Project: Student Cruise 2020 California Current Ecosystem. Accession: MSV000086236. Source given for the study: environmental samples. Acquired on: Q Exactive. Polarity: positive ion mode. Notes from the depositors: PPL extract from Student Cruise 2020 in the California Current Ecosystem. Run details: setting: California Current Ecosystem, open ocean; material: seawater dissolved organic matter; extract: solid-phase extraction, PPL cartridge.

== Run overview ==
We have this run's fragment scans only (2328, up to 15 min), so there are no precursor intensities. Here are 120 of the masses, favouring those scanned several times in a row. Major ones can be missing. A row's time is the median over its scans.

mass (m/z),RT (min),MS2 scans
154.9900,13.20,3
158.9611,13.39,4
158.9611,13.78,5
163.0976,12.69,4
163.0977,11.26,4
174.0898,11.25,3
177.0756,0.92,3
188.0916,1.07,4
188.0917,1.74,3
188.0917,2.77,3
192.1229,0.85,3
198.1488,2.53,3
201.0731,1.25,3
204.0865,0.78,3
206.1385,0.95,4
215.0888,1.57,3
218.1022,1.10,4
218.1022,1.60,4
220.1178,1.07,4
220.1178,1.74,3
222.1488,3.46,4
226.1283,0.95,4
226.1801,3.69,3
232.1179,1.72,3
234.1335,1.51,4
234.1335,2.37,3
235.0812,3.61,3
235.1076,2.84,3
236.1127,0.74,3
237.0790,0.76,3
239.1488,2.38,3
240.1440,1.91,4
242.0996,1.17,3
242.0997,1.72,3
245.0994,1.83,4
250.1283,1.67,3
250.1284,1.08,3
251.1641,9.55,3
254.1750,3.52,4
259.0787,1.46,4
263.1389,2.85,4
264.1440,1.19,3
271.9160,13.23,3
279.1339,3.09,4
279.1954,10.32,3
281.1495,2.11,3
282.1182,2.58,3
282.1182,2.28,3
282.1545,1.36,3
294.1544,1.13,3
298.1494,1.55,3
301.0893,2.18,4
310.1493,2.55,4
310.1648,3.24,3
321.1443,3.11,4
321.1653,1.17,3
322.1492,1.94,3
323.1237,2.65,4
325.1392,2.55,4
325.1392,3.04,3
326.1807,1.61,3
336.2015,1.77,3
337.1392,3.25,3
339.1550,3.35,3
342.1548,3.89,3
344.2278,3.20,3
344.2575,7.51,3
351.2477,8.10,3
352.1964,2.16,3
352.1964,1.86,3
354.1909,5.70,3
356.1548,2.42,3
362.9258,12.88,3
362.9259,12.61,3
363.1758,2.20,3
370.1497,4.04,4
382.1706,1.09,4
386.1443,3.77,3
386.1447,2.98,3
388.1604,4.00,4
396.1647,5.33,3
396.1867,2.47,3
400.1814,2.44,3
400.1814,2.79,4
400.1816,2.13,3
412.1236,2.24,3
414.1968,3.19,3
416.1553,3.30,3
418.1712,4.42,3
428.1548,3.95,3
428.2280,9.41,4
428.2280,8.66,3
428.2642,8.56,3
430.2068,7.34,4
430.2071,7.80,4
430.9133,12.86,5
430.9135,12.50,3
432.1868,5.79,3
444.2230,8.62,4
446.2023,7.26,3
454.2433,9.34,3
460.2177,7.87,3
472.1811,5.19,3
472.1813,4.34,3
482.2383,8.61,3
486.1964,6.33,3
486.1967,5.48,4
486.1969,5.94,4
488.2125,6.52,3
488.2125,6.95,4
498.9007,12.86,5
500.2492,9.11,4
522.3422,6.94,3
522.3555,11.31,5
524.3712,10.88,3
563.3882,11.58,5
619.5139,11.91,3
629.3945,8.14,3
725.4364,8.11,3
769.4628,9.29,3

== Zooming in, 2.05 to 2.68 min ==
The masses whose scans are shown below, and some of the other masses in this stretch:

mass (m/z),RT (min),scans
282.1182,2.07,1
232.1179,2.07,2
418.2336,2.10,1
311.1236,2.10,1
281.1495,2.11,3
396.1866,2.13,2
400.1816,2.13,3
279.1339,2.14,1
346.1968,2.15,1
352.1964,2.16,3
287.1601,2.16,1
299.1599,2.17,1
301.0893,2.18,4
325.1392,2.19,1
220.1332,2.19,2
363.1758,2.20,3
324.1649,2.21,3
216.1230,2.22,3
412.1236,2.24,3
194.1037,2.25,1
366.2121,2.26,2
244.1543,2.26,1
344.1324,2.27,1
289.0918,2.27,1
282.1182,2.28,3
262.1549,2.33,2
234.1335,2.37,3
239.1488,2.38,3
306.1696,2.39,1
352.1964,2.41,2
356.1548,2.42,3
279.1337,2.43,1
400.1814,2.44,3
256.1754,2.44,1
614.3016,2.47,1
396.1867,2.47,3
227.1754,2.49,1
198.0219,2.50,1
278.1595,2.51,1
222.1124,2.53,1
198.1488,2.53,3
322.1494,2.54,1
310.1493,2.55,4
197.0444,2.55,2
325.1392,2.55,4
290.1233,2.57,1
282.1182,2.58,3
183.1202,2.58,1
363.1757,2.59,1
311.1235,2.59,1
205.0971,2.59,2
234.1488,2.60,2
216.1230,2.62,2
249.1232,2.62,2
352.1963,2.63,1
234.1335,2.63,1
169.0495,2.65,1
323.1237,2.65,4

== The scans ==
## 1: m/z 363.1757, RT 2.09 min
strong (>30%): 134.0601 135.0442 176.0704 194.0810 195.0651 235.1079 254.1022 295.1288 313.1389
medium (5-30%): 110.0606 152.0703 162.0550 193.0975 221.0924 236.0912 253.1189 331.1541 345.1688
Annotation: Likely formula C15H26N2O8 ([M+H]+, ion C15H27N2O8+). Class: Organooxygen compounds.
Chance of each structure for C15H26N2O8 [M+H]+: 14% COC(=O)C1(OC)CC(O)C(NC(C)=O)C(C(NC(C)=O)C(C)O)O1 (in silico) | 86% not listed
Peak assignments: 110.0606 C6H8NO+ | 134.0601 C8H8NO+ | 135.0442 C8H7O2+ | 152.0703 C8H10NO2+ | 162.0550 C9H8NO2+ | 176.0704 C10H10NO2+ | 193.0975 C10H13N2O2+ | 194.0810 C10H12NO3+ | 195.0651 C10H11O4+ | 235.1079 C12H15N2O3+ | 253.1189 C12H17N2O4+ | 254.1022 C12H16NO5+ | 295.1288 C14H19N2O5+

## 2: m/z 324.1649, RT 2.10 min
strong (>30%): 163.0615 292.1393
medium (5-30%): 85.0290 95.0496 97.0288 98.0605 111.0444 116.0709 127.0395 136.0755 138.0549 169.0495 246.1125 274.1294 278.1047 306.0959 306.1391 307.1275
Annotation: Losses from the precursor: CH4O to 292.1393. Low-mass fragments fit 163.0615 C7H7N4O+, 127.0395 C6H7O3+, 116.0709 C5H10NO2+, 111.0444 C6H7O2+, 98.0605 C5H8NO+, 97.0288 C5H5O2+, 95.0496 C6H7O+, 85.0290 C4H5O2+. No formula scored well. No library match.

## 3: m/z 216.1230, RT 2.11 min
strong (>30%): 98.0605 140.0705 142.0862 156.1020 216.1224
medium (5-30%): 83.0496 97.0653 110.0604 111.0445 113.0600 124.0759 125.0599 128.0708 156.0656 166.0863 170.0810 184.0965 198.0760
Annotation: Composition C10H18NO4+; not identified further.
Peak assignments: 83.0496 C5H7O+ | 97.0653 C6H9O+ | 98.0605 C5H8NO+ | 110.0604 C6H8NO+ | 111.0445 C6H7O2+ | 113.0600 C6H9O2+ | 124.0759 C7H10NO+ (C3H8O3 lost) | 125.0599 C7H9O2+ (C3H9NO2 lost) | 128.0708 C6H10NO2+ (C4H8O2 lost) | 140.0705 C7H10NO2+ (C3H8O2 lost) | 142.0862 C7H12NO2+ (C3H6O2 lost) | 156.0656 C7H10NO3+ (C3H8O lost) | 156.1020 C8H14NO2+ (C2H4O2 lost) | 166.0863 C9H12NO2+ | 170.0810 C8H12NO3+ (C2H6O lost) | 184.0965 C9H14NO3+ (CH4O lost) | 216.1224 C10H18NO4+ (precursor)

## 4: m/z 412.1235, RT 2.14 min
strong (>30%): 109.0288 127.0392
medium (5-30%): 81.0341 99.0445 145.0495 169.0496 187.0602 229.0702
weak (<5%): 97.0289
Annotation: Composition C18H22NO10+; not identified further.
Peak assignments: 81.0341 C5H5O+ | 97.0289 C5H5O2+ | 99.0445 C5H7O2+ | 109.0288 C6H5O2+ | 127.0392 C6H7O3+ | 145.0495 C6H9O4+ | 169.0496 C8H9O4+ | 187.0602 C8H11O5+

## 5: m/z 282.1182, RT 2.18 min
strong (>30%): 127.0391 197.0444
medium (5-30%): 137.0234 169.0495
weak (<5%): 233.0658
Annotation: Composition C10H20NO8+; not identified further.
Peak assignments: 127.0391 C6H7O3+ | 137.0234 C7H5O3+ | 169.0495 C8H9O4+ | 197.0444 C9H9O5+ | 233.0658 C9H13O7+

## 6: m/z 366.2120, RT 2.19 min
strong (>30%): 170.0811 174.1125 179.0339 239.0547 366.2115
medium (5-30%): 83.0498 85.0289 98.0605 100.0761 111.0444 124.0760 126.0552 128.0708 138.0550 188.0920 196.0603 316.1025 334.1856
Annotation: Likely formula C16H31NO8 ([M+H]+, ion C16H32NO8+). Class: Organooxygen compounds.
Peak assignments: 83.0498 C5H7O+ | 85.0289 C4H5O2+ | 98.0605 C5H8NO+ | 100.0761 C5H10NO+ | 111.0444 C6H7O2+ | 124.0760 C7H10NO+ | 126.0552 C6H8NO2+ | 128.0708 C6H10NO2+ | 138.0550 C7H8NO2+ | 170.0811 C8H12NO3+ | 174.1125 C8H16NO3+ | 179.0339 C9H7O4+ | 188.0920 C8H14NO4+ | 196.0603 C9H10NO4+ | 366.2115 C16H32NO8+ (precursor)

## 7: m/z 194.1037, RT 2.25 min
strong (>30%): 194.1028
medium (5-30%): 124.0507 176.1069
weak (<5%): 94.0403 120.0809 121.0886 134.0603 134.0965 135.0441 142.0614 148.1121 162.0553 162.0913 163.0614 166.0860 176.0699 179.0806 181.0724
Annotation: Best ion formula, uncertain: C8H12N5O+.
Peak assignments: 94.0403 C4H4N3+ | 124.0507 C5H6N3O+ (C3H6N2 lost) | 135.0441 C6H5N3O+• | 163.0614 C7H7N4O+ (CH5N lost) | 166.0860 C7H10N4O+• | 176.0699 C8H8N4O+• | 179.0806 C7H9N5O+• | 194.1028 C8H12N5O+ (precursor)

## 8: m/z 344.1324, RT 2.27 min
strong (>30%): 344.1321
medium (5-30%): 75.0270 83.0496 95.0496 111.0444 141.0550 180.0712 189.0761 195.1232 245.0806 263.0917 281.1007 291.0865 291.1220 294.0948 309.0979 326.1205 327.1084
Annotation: Best ion formula, uncertain: C13H23NNaO8+. Another ion of the same compound would help confirm this.

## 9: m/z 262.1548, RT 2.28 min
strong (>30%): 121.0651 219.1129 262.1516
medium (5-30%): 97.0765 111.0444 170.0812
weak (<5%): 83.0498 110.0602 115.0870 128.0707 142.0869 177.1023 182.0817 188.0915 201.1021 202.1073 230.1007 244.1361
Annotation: Tentative formulas, best first: C14H20N3O2+ 0.68. Under C14H20N3O2+: assigned product ions: 219.1129 C12H15N2O2+, 201.1021 C12H13N2O+, 177.1023 C10H13N2O+, 142.0869 C7H12NO2+, 128.0707 C6H10NO2+, 121.0651 C8H9O+, 115.0870 C5H11N2O+, 111.0444 C6H7O2+, 110.0602 C6H8NO+, 97.0765 C5H9N2+, 83.0498 C5H7O+. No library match.

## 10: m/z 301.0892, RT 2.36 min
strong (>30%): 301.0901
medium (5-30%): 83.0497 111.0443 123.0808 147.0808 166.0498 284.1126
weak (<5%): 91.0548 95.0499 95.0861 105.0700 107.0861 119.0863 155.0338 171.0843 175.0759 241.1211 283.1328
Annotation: Low-mass fragments fit 123.0808 C8H11O+, 119.0863 C9H11+, 111.0443 C6H7O2+, 107.0861 C8H11+, 105.0700 C8H9+, 95.0861 C7H11+, 95.0499 C6H7O+, 91.0548 C7H7+, 83.0497 C5H7O+. Possible markers: 91.0548 (benzyl or tropylium). No formula scored well. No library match.

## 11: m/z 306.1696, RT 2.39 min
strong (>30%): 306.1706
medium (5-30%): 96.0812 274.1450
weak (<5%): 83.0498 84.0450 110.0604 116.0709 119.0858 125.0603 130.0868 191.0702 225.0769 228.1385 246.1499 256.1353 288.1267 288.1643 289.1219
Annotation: Likely formula C17H23NO4 ([M+H]+, ion C17H24NO4+).
Chance of each structure for C17H23NO4 [M+H]+: 18% COC1CC=C2CCN3CCCC4(O)COC(=O)C=C4C23C1 | 82% not listed
Peak assignments: 83.0498 C5H7O+ | 84.0450 C4H6NO+ | 96.0812 C6H10N+ | 110.0604 C6H8NO+ | 116.0709 C5H10NO2+ | 119.0858 C9H11+ | 125.0603 C7H9O2+ | 130.0868 C6H12NO2+ | 191.0702 C11H11O3+ | 228.1385 C15H18NO+ (C2H6O3 lost) | 246.1499 C15H20NO2+ (C2H4O2 lost) | 274.1450 C16H20NO3+ (CH4O lost) | 306.1706 C17H24NO4+ (precursor)

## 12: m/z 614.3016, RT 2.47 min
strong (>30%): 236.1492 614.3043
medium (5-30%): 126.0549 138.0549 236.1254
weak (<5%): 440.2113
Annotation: Low-mass fragments fit 138.0549 C7H8NO2+, 126.0549 C6H8NO2+. No formula scored well. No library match.

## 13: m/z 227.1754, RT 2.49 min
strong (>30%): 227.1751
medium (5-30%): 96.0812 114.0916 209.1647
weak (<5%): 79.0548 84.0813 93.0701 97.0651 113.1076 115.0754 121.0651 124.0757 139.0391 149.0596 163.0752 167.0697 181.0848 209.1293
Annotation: Composition C12H23N2O2+; not identified further.
Peak assignments: 79.0548 C6H7+ | 84.0813 C5H10N+ | 93.0701 C7H9+ | 96.0812 C6H10N+ | 97.0651 C6H9O+ | 113.1076 C6H13N2+ | 114.0916 C6H12NO+ | 115.0754 C6H11O2+ | 121.0651 C8H9O+ | 124.0757 C7H10NO+ | 209.1647 C12H21N2O+ (H2O lost) | 227.1751 C12H23N2O2+ (precursor)

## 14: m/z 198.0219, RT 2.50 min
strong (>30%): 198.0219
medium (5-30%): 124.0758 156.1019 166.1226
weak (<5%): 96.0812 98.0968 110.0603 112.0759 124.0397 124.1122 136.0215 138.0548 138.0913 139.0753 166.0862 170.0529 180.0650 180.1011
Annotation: Low-mass fragments fit 124.0397 C6H6NO2+, 110.0603 C6H8NO+. No formula scored well. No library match.

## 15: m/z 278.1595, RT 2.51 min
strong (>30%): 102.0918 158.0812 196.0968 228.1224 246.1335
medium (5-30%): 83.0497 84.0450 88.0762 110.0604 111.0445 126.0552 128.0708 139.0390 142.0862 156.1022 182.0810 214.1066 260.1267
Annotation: Likely formula C12H23NO6 ([M+H]+, ion C12H24NO6+).
Peak assignments: 83.0497 C5H7O+ | 84.0450 C4H6NO+ | 88.0762 C4H10NO+ | 102.0918 C5H12NO+ | 110.0604 C6H8NO+ | 111.0445 C6H7O2+ | 126.0552 C6H8NO2+ | 128.0708 C6H10NO2+ | 139.0390 C7H7O3+ | 142.0862 C7H12NO2+ | 156.1022 C8H14NO2+ | 158.0812 C7H12NO3+ | 182.0810 C9H12NO3+ | 196.0968 C10H14NO3+ | 246.1335 C11H20NO5+ (CH4O lost)

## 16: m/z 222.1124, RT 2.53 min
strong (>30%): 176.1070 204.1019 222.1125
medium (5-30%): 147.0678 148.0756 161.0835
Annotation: Likely formula C12H15NO3 ([M+H]+, ion C12H16NO3+).
Peak assignments: 147.0678 C9H9NO+• | 148.0756 C9H10NO+ (C3H6O2 lost) | 161.0835 C10H11NO+• | 176.1070 C11H14NO+ (CH2O2 lost) | 204.1019 C12H14NO2+ (H2O lost) | 222.1125 C12H16NO3+ (precursor)

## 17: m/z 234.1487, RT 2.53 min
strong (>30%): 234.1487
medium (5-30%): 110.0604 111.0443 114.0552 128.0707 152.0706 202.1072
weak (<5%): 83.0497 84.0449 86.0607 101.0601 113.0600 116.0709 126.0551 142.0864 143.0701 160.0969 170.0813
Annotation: Composition C14H20NO2+; not identified further.
Peak assignments: 83.0497 C5H7O+ | 84.0449 C4H6NO+ | 86.0607 C4H8NO+ | 101.0601 C5H9O2+ | 110.0604 C6H8NO+ | 111.0443 C6H7O2+ | 113.0600 C6H9O2+ | 114.0552 C5H8NO2+ | 116.0709 C5H10NO2+ | 126.0551 C6H8NO2+ | 128.0707 C6H10NO2+ | 142.0864 C7H12NO2+ (C7H8 lost) | 152.0706 C8H10NO2+ (C6H10 lost) | 234.1487 C14H20NO2+ (precursor)

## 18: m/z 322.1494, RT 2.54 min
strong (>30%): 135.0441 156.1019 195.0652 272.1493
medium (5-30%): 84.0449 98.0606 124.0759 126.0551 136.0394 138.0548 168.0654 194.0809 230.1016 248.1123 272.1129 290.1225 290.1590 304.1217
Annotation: Likely formula C13H23NO8 ([M+H]+, ion C13H24NO8+). Class: Organooxygen compounds.
Peak assignments: 84.0449 C4H6NO+ | 98.0606 C5H8NO+ | 124.0759 C7H10NO+ | 126.0551 C6H8NO2+ | 135.0441 C8H7O2+ | 136.0394 C7H6NO2+ | 138.0548 C7H8NO2+ | 156.1019 C8H14NO2+ | 168.0654 C8H10NO3+ | 194.0809 C10H12NO3+ | 195.0652 C10H11O4+ | 272.1129 C12H18NO6+

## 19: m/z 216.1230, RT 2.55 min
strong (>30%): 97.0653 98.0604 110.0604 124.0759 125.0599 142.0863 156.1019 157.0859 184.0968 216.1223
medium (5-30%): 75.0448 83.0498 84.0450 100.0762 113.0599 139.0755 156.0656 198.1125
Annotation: Composition C10H18NO4+; not identified further.
Peak assignments: 75.0448 C3H7O2+ | 83.0498 C5H7O+ | 84.0450 C4H6NO+ | 97.0653 C6H9O+ | 98.0604 C5H8NO+ | 100.0762 C5H10NO+ | 110.0604 C6H8NO+ | 113.0599 C6H9O2+ | 124.0759 C7H10NO+ (C3H8O3 lost) | 125.0599 C7H9O2+ (C3H9NO2 lost) | 139.0755 C8H11O2+ (C2H7NO2 lost) | 142.0863 C7H12NO2+ (C3H6O2 lost) | 156.0656 C7H10NO3+ (C3H8O lost) | 156.1019 C8H14NO2+ (C2H4O2 lost) | 157.0859 C8H13O3+ (C2H5NO lost) | 184.0968 C9H14NO3+ (CH4O lost) | 198.1125 C10H16NO3+ (H2O lost) | 216.1223 C10H18NO4+ (precursor)

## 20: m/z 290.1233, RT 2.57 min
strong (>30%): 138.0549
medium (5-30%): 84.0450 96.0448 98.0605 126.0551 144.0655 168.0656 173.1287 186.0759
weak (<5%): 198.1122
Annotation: Composition C12H20NO7+; not identified further.
Peak assignments: 84.0450 C4H6NO+ | 96.0448 C5H6NO+ | 98.0605 C5H8NO+ | 126.0551 C6H8NO2+ | 138.0549 C7H8NO2+ | 144.0655 C6H10NO3+ | 168.0656 C8H10NO3+ | 186.0759 C8H12NO4+ | 198.1122 C10H16NO3+ (C2H4O4 lost)

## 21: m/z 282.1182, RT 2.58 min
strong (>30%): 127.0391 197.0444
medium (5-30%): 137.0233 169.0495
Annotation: Likely formula C10H16O8 ([M+NH4]+, ion C10H20NO8+).
Peak assignments: 127.0391 C6H7O3+ | 137.0233 C7H5O3+ | 169.0495 C8H9O4+ | 197.0444 C9H9O5+

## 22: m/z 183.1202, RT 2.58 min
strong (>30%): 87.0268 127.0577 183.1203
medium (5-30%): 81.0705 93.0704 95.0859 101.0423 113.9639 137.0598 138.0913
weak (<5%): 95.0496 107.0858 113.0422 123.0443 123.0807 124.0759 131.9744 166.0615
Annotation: Best ion formula, uncertain: C11H19S+.
Peak assignments: 81.0705 C6H9+ | 87.0268 C4H7S+ (C7H12 lost) | 93.0704 C7H9+ (C4H10S lost) | 95.0859 C7H11+ (C4H8S lost) | 101.0423 C5H9S+ (C6H10 lost) | 107.0858 C8H11+ (C3H8S lost) | 113.0422 C6H9S+ (C5H10 lost) | 127.0577 C7H11S+ (C4H8 lost) | 183.1203 C11H19S+ (precursor)

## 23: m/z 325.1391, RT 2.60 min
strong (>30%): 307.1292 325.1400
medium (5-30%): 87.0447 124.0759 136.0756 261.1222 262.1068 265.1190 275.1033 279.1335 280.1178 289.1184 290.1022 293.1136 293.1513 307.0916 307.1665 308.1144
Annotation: Composition C15H21N2O6+; not identified further.
Peak assignments: 87.0447 C4H7O2+ | 124.0759 C7H10NO+ | 136.0756 C8H10NO+ | 265.1190 C13H17N2O4+ (C2H4O2 lost) | 275.1033 C14H15N2O4+ | 280.1178 C14H18NO5+ (CH3NO lost) | 289.1184 C15H17N2O4+ (2 H2O lost) | 290.1022 C15H16NO5+ (H2O + NH3 lost) | 293.1136 C14H17N2O5+ (CH4O lost) | 307.1292 C15H19N2O5+ (H2O lost) | 308.1144 C15H18NO6+ (NH3 lost) | 325.1400 C15H21N2O6+ (precursor)

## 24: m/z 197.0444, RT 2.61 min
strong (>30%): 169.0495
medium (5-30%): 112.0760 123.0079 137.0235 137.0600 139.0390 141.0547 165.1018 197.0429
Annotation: Composition C9H9O5+; not identified further.
Peak assignments: 137.0235 C7H5O3+ (C2H4O2 lost) | 139.0390 C7H7O3+ (C2H2O2 lost) | 141.0547 C7H9O3+ (C2O2 lost) | 169.0495 C8H9O4+ (CO lost) | 197.0429 C9H9O5+ (precursor)

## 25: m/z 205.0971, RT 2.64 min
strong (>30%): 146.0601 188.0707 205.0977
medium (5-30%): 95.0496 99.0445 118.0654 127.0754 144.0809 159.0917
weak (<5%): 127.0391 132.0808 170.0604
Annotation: [M+H]+ of C11H12N2O2. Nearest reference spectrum Tryptophan, c1cccc2[nH]cc(CC(N)C(=O)O)c12; the fit is partial, so an isomer is as likely. Could also be O=C(O)CNCc1c[nH]c2ccccc12. Belongs to Organoheterocyclic compounds > Indoles and derivatives.
Peak assignments: 118.0654 C8H8N+ (C3H5NO2 lost) | 132.0808 C9H10N+ (C2H3NO2 lost) | 144.0809 C10H10N+ (CH3NO2 lost) | 146.0601 C9H8NO+ (C2H5NO lost) | 159.0917 C10H11N2+ (CH2O2 lost) | 170.0604 C11H8NO+ (H2O + NH3 lost) | 188.0707 C11H10NO2+ (NH3 lost) | 205.0977 C11H13N2O2+ (precursor)

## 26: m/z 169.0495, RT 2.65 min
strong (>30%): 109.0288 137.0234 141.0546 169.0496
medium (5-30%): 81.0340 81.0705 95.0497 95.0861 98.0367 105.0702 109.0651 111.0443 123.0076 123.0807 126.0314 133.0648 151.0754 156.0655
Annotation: Composition C8H9O4+; not identified further.
Peak assignments: 81.0340 C5H5O+ (C3H4O3 lost) | 81.0705 C6H9+ (C2O4 lost) | 95.0497 C6H7O+ (C2H2O3 lost) | 109.0288 C6H5O2+ (C2H4O2 lost) | 111.0443 C6H7O2+ (C2H2O2 lost) | 126.0314 C6H6O3+• | 137.0234 C7H5O3+ (CH4O lost) | 141.0546 C7H9O3+ (CO lost) | 169.0496 C8H9O4+ (precursor)

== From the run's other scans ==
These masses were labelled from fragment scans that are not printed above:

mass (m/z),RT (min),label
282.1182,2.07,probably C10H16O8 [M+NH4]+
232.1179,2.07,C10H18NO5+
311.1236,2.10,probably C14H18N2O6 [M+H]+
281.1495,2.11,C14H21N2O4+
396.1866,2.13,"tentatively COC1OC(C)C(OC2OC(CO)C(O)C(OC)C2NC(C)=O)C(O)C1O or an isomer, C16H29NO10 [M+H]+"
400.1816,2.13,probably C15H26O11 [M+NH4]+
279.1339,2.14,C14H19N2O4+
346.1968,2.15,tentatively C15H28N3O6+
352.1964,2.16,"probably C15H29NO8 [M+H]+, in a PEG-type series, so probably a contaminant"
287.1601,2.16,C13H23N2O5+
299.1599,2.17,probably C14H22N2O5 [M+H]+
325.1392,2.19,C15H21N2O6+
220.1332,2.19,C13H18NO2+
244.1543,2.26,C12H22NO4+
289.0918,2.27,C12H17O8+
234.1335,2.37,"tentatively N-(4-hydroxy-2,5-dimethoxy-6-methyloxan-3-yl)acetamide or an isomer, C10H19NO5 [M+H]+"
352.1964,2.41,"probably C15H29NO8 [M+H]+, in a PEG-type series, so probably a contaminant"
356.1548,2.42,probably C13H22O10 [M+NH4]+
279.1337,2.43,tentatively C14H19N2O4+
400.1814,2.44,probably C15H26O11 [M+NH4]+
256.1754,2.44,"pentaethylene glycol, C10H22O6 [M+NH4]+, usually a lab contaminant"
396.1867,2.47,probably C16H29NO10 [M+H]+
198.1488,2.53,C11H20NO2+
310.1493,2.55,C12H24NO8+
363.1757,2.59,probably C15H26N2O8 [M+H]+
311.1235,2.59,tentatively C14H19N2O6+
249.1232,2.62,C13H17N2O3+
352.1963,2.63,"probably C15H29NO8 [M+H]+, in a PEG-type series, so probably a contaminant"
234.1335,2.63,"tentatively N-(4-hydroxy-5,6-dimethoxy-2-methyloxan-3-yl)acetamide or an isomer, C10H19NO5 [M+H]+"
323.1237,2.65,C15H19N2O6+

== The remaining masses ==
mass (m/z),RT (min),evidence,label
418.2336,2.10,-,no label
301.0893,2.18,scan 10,no label
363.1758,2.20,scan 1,probably C15H26N2O8 [M+H]+
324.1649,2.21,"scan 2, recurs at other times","no label (perhaps background, or a peak's tail)"
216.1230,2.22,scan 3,C10H18NO4+
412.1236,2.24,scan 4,C18H22NO10+
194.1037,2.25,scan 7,tentatively C8H12N5O+
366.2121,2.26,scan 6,probably C16H31NO8 [M+H]+
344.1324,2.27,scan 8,tentatively C13H23NNaO8+
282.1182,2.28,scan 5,C10H20NO8+
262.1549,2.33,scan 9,no label
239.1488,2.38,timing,"probably [M+H]+ of the molecule that gives 256.1754 (pentaethylene glycol), usually a lab contaminant"
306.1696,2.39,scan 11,probably C17H23NO4 [M+H]+
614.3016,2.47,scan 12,no label
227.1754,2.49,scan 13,C12H23N2O2+
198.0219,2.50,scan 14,no label
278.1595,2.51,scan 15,probably C12H23NO6 [M+H]+
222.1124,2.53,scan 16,probably C12H15NO3 [M+H]+
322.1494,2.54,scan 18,probably C13H23NO8 [M+H]+
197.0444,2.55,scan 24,C9H9O5+
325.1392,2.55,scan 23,C15H21N2O6+
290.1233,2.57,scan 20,C12H20NO7+
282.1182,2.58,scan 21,probably C10H16O8 [M+NH4]+
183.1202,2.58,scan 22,tentatively C11H19S+
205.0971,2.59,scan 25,"tentatively Tryptophan or an isomer, C11H12N2O2 [M+H]+"
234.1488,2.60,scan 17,C14H20NO2+
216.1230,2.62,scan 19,C10H18NO4+
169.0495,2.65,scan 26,C8H9O4+

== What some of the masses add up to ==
- At 2.44 min, 2 masses probably come from one molecule, pentaethylene glycol (C10H22O6), usually a lab contaminant: 256.1754 [M+NH4]+ and 239.1488 [M+H]+.